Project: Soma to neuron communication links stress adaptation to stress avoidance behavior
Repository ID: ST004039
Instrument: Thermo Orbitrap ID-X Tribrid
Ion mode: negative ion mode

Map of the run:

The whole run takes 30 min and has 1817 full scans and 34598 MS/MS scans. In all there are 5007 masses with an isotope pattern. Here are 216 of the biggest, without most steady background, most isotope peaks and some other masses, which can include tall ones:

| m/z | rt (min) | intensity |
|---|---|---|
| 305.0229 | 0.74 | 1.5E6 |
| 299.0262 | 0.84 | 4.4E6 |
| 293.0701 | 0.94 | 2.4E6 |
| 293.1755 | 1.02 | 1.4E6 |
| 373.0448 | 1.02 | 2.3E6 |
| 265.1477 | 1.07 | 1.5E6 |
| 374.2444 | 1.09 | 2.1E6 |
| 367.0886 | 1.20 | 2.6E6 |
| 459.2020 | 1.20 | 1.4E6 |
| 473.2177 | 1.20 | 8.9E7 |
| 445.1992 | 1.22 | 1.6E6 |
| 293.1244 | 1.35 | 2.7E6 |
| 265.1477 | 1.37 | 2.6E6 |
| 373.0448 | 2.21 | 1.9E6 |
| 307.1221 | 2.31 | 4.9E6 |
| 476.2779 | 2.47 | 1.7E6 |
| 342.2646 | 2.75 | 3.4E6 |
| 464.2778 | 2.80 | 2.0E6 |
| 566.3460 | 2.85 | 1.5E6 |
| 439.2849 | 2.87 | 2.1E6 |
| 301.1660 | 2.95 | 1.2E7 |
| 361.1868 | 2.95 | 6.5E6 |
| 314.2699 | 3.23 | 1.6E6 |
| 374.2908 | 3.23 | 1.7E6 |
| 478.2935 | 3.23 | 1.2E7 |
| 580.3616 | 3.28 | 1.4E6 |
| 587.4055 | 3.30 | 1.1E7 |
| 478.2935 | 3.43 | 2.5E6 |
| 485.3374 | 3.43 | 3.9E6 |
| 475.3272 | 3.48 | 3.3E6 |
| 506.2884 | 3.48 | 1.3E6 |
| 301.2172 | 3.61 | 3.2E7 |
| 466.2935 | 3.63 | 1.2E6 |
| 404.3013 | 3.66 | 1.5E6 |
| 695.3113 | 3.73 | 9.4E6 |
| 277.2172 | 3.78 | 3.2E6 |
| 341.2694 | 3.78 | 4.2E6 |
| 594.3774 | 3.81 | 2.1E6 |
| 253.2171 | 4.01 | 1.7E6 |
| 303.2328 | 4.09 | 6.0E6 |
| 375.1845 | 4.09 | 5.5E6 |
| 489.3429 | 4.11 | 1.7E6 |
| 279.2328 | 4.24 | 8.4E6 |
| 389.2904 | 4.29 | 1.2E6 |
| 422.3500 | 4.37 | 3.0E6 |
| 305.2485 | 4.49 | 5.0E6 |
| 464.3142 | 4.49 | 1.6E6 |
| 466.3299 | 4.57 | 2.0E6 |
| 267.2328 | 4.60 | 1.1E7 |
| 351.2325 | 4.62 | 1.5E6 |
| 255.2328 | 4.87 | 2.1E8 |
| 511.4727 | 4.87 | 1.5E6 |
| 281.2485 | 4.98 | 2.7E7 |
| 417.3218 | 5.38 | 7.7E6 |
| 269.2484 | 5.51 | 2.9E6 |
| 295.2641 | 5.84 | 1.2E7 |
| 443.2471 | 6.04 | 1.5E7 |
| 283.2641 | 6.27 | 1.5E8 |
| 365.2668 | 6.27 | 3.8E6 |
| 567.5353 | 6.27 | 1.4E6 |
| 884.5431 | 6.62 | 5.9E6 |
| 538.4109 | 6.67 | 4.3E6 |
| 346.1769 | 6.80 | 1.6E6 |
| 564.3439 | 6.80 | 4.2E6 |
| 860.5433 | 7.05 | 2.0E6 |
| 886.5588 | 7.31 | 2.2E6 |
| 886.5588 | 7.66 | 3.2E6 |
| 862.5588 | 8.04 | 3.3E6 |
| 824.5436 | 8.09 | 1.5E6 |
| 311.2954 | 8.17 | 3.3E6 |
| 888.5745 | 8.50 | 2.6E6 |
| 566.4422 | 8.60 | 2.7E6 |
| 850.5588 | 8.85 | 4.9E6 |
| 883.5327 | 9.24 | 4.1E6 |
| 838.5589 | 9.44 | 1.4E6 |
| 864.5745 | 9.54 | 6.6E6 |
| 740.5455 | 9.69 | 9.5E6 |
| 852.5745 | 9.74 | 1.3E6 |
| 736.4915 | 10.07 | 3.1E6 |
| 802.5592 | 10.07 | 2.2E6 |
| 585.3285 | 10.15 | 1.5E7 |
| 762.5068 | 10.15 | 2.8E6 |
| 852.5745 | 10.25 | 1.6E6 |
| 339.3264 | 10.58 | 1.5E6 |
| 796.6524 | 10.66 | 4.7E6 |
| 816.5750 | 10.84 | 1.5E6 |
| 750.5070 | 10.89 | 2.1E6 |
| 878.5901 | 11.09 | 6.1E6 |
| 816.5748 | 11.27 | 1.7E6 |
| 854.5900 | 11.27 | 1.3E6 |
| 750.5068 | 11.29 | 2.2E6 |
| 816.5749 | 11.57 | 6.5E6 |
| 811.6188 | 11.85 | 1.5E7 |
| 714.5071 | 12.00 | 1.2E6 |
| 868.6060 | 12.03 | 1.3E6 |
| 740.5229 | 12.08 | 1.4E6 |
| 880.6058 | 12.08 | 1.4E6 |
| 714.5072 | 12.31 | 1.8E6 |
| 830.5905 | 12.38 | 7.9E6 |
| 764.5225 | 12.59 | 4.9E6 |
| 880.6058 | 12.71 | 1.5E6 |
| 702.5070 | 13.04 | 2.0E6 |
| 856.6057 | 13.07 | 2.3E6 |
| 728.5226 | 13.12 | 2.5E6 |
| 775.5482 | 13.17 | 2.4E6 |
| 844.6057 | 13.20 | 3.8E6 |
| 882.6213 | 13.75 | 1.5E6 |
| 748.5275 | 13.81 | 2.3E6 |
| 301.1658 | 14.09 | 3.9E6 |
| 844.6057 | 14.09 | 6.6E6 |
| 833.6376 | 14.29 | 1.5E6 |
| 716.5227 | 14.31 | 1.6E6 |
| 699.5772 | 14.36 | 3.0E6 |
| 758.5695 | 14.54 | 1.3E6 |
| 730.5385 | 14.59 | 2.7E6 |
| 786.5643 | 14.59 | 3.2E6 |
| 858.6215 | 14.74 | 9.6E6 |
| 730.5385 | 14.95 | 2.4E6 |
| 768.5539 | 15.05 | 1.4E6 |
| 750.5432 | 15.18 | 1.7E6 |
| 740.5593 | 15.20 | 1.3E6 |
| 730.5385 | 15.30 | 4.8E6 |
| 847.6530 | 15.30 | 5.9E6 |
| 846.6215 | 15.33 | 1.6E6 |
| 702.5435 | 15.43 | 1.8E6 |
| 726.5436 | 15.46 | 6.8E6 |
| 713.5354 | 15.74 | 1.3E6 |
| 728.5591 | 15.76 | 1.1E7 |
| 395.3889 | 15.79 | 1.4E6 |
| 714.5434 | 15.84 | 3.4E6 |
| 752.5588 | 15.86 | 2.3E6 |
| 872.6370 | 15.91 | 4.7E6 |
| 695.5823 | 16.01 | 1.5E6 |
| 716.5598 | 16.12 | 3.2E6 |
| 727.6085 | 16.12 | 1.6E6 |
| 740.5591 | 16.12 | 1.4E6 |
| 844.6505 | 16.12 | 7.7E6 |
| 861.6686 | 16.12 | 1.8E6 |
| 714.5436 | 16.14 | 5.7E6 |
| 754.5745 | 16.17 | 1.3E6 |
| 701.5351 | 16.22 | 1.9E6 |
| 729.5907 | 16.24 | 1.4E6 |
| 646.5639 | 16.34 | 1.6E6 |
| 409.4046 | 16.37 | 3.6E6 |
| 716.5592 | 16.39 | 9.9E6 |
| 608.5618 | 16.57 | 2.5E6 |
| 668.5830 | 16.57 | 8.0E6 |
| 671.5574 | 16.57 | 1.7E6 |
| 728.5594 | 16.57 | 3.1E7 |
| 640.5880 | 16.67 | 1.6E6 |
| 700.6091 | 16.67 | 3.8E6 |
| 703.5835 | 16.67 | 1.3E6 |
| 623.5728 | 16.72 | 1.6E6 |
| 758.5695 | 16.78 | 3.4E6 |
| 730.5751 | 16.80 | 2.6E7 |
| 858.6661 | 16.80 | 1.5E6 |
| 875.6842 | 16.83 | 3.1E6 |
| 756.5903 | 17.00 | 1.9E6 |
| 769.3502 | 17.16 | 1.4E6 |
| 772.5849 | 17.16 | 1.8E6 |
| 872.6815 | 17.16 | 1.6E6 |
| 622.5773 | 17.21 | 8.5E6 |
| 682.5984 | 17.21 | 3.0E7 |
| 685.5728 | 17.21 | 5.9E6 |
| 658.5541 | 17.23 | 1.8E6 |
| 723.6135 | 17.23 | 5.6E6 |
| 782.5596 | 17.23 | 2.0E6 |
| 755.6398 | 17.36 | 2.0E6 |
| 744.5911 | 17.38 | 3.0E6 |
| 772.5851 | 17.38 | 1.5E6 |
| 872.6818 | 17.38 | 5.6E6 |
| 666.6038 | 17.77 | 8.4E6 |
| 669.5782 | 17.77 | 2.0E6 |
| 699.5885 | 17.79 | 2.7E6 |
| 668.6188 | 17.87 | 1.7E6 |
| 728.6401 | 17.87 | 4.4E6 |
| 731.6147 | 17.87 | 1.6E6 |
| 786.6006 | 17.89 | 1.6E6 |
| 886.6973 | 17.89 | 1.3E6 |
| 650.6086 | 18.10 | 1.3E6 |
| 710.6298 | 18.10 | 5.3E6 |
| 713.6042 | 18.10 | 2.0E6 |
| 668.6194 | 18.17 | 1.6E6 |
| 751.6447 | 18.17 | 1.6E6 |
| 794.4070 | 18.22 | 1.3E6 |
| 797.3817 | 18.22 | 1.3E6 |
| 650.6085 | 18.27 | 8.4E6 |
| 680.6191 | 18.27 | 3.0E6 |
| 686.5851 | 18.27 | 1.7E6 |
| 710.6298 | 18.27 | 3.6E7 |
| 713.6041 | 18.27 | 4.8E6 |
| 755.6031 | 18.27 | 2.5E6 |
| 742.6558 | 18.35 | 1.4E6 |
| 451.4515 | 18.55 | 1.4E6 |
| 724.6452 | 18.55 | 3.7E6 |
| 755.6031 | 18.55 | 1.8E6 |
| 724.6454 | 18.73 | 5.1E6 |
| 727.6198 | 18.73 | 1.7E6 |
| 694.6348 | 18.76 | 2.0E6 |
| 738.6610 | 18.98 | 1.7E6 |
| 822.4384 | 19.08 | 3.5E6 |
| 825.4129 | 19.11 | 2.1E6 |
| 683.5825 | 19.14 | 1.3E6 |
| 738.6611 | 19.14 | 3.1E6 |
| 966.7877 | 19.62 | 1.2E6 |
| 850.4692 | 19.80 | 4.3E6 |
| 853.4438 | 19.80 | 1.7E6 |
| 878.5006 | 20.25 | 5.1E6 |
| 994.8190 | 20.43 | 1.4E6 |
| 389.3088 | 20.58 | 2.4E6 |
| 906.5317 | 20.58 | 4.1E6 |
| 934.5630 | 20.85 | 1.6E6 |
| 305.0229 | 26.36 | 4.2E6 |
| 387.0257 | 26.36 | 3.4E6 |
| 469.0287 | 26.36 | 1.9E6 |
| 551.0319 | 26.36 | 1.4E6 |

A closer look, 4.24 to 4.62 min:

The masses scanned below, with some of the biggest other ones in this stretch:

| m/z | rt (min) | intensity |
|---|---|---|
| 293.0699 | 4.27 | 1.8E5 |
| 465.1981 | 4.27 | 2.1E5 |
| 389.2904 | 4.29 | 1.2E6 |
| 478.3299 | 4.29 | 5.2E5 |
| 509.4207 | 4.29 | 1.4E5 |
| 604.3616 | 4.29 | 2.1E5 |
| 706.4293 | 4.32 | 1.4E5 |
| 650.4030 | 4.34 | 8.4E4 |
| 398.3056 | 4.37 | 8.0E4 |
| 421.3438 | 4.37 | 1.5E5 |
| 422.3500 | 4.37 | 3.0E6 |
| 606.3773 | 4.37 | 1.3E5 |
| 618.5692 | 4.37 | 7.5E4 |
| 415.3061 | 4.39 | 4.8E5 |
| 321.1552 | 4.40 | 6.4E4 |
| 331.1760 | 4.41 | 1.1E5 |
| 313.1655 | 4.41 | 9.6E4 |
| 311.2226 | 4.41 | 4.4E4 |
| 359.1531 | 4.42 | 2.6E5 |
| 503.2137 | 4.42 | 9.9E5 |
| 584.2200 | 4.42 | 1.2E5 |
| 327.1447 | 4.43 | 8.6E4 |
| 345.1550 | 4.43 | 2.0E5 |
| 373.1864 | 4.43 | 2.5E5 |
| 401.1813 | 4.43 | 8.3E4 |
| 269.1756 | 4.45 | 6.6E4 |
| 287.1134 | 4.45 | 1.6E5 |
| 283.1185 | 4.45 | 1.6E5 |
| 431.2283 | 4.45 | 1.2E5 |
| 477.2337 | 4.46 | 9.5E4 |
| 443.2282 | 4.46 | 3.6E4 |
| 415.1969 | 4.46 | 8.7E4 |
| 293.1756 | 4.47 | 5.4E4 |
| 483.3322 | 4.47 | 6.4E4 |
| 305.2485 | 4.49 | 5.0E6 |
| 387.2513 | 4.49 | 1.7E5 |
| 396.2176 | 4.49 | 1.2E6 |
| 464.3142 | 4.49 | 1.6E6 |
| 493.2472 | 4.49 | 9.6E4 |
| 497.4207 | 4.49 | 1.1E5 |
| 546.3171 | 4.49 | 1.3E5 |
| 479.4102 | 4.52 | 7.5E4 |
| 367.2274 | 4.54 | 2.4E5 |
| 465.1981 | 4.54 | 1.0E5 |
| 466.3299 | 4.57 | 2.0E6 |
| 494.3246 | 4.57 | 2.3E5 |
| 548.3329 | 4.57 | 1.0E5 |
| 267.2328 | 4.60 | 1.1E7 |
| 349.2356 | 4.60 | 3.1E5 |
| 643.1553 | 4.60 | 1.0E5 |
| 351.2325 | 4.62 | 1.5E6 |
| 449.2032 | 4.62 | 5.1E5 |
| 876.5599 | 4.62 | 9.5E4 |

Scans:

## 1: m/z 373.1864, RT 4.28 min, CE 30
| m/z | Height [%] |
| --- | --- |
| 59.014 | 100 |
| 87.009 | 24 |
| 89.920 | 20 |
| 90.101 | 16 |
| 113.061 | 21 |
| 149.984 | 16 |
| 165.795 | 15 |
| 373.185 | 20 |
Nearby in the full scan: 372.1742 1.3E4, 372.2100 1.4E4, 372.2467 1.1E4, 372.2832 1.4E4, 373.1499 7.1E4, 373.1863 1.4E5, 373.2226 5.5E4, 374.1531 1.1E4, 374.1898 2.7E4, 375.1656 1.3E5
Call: Composition C18H29O8-; not identified further.
Fragment ions: 59.014 C2H3O2- | 87.009 C3H3O3- | 113.061 C6H9O2- | 373.185 C18H29O8- precursor

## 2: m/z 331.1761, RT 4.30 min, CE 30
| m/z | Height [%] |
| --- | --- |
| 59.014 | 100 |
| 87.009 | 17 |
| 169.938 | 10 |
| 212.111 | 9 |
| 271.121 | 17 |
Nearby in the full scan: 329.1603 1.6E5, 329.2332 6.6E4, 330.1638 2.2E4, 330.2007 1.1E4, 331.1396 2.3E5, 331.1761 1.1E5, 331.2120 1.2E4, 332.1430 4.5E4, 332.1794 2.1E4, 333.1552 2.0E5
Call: Composition C16H27O7-; not identified further.
Fragment ions: 59.014 C2H3O2- | 87.009 C3H3O3-

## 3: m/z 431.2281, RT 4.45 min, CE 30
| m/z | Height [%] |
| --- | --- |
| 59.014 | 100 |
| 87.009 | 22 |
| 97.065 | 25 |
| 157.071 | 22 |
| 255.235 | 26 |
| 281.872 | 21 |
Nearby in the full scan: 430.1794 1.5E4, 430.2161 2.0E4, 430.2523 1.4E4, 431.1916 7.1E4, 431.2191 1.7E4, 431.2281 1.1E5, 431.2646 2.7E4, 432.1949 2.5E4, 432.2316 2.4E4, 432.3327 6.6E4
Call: Tentative composition C21H35O9-. The spectrum may be mixed.
Fragment ions: 59.014 C2H3O2- | 87.009 C3H3O3- | 97.065 C6H9O-

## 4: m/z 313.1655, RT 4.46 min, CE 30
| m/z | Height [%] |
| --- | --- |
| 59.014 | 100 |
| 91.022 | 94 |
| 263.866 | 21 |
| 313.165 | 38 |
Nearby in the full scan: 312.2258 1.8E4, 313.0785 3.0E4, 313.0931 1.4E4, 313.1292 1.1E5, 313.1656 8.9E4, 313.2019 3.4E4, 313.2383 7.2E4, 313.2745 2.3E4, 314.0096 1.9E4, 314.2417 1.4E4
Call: Tentative composition C16H25O6-. A better scan would help confirm this. The spectrum may be mixed.

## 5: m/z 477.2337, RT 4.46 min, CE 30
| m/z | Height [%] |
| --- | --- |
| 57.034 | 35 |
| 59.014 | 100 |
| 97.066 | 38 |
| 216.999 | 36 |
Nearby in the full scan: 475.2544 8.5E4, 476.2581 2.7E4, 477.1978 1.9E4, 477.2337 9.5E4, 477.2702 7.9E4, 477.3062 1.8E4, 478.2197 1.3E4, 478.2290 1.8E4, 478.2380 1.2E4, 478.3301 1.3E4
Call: Tentative composition C22H37O11-. The spectrum may be mixed.
Fragment ions: 57.034 C3H5O- | 59.014 C2H3O2- | 97.066 C6H9O- | 216.999 C7H5O8-

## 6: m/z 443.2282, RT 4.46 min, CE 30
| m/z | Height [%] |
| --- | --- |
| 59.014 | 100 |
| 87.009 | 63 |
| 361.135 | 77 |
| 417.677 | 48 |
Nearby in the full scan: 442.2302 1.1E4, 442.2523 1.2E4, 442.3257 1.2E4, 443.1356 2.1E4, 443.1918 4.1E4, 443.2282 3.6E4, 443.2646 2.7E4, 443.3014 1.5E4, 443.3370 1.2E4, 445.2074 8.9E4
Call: Tentative composition C22H35O9-. Another ion of the same compound would help confirm this. The spectrum may be mixed.
Fragment ions: 59.014 C2H3O2- | 87.009 C3H3O3-

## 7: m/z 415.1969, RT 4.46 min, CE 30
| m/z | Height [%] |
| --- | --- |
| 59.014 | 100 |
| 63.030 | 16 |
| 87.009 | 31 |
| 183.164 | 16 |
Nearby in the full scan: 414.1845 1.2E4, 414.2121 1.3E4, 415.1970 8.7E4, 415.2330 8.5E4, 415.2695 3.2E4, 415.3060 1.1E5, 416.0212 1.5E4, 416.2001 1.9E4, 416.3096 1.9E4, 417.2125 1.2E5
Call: Tentative composition C20H31O9-. The spectrum may be mixed.
Fragment ions: 59.014 C2H3O2- | 87.009 C3H3O3-

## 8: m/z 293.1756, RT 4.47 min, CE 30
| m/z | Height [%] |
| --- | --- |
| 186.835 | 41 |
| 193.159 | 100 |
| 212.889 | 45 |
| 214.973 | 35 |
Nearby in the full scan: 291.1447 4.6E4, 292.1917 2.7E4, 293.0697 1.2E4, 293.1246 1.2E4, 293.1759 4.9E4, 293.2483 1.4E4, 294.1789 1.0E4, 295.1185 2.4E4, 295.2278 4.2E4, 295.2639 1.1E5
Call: Composition C17H25O4-; not identified further. Much of the strong signal is not assigned to this ion.

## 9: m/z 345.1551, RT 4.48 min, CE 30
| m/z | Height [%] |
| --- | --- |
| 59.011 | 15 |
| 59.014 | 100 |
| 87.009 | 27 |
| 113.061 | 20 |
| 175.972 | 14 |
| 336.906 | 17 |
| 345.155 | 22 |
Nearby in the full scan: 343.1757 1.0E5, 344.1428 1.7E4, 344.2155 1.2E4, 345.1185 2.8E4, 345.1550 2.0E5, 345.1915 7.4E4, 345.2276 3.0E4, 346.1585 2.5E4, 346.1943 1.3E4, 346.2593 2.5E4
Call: Composition C16H25O8-; not identified further. A better scan would help confirm this.
Fragment ions: 59.014 C2H3O2- | 87.009 C3H3O3- | 113.061 C6H9O2- | 345.155 C16H25O8- precursor

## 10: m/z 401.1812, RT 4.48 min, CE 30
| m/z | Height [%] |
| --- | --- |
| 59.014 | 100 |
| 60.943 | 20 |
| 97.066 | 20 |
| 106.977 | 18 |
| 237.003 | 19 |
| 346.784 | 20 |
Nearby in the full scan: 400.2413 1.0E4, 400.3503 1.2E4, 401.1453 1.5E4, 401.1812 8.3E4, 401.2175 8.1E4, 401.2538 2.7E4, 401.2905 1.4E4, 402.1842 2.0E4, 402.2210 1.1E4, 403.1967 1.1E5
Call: Tentative composition C19H29O9-. The spectrum may be mixed.
Fragment ions: 59.014 C2H3O2- | 97.066 C6H9O-

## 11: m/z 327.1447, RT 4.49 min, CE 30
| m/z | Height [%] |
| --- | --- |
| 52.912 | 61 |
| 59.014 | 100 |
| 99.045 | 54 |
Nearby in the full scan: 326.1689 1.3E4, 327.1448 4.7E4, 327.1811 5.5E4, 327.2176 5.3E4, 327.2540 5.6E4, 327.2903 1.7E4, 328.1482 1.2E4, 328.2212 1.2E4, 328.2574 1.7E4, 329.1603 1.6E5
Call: Tentative composition C16H23O7-. The spectrum may be mixed.
Fragment ions: 59.014 C2H3O2- | 99.045 C5H7O2-

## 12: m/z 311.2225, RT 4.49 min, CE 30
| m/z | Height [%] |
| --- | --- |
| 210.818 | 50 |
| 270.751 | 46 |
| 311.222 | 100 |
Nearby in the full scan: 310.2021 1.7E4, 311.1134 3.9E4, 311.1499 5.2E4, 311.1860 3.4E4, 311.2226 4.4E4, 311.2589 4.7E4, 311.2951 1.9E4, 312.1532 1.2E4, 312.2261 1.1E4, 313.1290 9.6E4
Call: Tentative composition C18H31O4-. A better scan would help confirm this. The spectrum may be mixed.

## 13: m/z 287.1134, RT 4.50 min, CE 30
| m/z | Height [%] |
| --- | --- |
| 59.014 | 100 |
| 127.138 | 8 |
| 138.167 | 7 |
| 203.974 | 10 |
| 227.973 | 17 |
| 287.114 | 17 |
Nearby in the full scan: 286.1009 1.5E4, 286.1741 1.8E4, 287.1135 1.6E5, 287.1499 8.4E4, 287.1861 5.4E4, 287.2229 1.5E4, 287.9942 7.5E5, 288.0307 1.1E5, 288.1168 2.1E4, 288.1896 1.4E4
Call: Tentative composition C13H19O7-.
Fragment ions: 59.014 C2H3O2- | 287.114 C13H19O7- precursor

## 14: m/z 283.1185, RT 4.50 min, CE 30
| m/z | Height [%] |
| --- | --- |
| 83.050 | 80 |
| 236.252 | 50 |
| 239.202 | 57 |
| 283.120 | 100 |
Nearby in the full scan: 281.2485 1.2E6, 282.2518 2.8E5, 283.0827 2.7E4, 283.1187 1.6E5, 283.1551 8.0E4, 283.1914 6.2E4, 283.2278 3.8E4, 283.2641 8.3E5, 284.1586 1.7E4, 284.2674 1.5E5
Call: Tentative composition C14H19O6-. A better scan would help confirm this. The spectrum may be mixed.

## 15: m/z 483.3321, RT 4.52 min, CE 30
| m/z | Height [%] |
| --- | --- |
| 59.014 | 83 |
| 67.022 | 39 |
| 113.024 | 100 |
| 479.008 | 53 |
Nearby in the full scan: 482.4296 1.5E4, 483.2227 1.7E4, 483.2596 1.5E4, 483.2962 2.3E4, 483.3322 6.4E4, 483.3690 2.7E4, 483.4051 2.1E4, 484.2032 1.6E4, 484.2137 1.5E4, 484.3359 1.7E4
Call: Tentative composition C27H47O7-. The spectrum may be mixed.
Fragment ions: 59.014 C2H3O2- | 113.024 C5H5O3-

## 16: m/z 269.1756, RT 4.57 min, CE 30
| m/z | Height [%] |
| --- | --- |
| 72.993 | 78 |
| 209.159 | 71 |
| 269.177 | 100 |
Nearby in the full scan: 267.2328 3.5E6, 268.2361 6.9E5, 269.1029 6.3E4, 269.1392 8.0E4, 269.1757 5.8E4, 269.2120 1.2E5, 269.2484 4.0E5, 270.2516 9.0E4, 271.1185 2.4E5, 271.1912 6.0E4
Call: Tentative composition C15H25O4-. A better scan would help confirm this. The spectrum may be mixed.
Fragment ions: 72.993 C2HO3- | 269.177 C15H25O4- precursor

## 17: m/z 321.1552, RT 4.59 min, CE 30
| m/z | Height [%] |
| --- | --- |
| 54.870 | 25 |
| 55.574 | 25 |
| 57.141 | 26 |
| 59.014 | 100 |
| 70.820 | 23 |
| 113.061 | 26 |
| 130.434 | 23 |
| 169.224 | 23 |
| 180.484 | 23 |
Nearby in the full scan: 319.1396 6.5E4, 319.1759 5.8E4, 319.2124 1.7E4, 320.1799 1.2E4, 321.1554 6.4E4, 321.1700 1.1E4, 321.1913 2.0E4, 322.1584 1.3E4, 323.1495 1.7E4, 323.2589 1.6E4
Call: Tentative composition C14H25O8-. A better scan would help confirm this. Much of the strong signal is not assigned to this ion.

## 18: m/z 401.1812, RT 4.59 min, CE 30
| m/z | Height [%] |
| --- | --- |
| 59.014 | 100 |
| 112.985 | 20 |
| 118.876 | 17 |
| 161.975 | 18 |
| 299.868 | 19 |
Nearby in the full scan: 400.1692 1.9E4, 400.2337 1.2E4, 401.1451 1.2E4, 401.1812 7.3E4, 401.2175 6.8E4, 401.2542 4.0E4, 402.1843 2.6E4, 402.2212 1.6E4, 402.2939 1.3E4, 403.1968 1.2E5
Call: Composition C19H29O9-; not identified further. A better scan would help confirm this. The spectrum may be mixed.
Fragment ions: 59.014 C2H3O2-

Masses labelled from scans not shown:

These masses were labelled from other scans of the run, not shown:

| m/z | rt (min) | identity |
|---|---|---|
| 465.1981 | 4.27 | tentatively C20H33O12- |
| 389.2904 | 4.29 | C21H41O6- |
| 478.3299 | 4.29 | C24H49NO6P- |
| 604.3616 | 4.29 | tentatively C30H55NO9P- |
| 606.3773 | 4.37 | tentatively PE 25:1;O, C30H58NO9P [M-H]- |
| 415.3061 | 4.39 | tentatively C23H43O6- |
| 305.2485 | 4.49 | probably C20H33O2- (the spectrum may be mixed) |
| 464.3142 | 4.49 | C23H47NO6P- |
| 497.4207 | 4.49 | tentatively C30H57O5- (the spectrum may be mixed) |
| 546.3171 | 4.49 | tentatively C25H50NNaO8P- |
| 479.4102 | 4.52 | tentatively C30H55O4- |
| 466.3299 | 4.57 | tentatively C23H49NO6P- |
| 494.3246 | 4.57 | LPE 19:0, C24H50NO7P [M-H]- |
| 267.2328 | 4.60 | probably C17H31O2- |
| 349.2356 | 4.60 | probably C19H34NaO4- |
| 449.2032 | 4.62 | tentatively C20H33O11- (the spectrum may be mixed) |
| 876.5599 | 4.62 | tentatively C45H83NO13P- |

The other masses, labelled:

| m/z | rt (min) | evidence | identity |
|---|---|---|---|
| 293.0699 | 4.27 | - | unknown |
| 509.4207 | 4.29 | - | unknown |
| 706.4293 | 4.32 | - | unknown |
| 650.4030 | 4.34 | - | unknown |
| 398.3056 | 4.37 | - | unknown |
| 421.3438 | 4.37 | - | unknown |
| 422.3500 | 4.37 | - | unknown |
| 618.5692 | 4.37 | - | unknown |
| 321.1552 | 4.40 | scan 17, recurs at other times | tentatively C14H25O8- (the spectrum may be mixed) (perhaps background, or a peak's tail) |
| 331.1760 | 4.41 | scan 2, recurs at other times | C16H27O7- (perhaps background, or a peak's tail) |
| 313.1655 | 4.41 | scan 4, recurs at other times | tentatively C16H25O6- (the spectrum may be mixed) (perhaps background, or a peak's tail) |
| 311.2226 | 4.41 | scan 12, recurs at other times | tentatively C18H31O4- (the spectrum may be mixed) (perhaps background, or a peak's tail) |
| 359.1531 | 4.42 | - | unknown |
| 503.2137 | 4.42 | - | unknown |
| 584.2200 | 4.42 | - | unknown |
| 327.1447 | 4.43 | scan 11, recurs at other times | tentatively C16H23O7- (the spectrum may be mixed) (perhaps background, or a peak's tail) |
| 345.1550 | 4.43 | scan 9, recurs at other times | probably C16H25O8- (perhaps background, or a peak's tail) |
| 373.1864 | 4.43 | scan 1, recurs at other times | C18H29O8- (perhaps background, or a peak's tail) |
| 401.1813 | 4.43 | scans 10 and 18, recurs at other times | tentatively C19H29O9- (the spectrum may be mixed) (perhaps background, or a peak's tail) |
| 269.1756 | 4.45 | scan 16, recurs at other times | tentatively C15H25O4- (the spectrum may be mixed) (perhaps background, or a peak's tail) |
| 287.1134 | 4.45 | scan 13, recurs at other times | tentatively C13H19O7- (perhaps background, or a peak's tail) |
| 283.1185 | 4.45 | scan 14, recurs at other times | tentatively C14H19O6- (the spectrum may be mixed) (perhaps background, or a peak's tail) |
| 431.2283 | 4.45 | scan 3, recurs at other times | tentatively C21H35O9- (the spectrum may be mixed) (perhaps background, or a peak's tail) |
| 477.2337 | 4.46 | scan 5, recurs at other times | tentatively C22H37O11- (the spectrum may be mixed) (perhaps background, or a peak's tail) |
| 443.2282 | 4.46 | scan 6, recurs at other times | tentatively C22H35O9- (the spectrum may be mixed) (perhaps background, or a peak's tail) |
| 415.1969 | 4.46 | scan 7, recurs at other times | tentatively C20H31O9- (the spectrum may be mixed) (perhaps background, or a peak's tail) |
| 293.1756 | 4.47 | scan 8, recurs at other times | probably C17H25O4- (the spectrum may be mixed) (perhaps background, or a peak's tail) |
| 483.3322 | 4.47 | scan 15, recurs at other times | tentatively C27H47O7- (the spectrum may be mixed) (perhaps background, or a peak's tail) |
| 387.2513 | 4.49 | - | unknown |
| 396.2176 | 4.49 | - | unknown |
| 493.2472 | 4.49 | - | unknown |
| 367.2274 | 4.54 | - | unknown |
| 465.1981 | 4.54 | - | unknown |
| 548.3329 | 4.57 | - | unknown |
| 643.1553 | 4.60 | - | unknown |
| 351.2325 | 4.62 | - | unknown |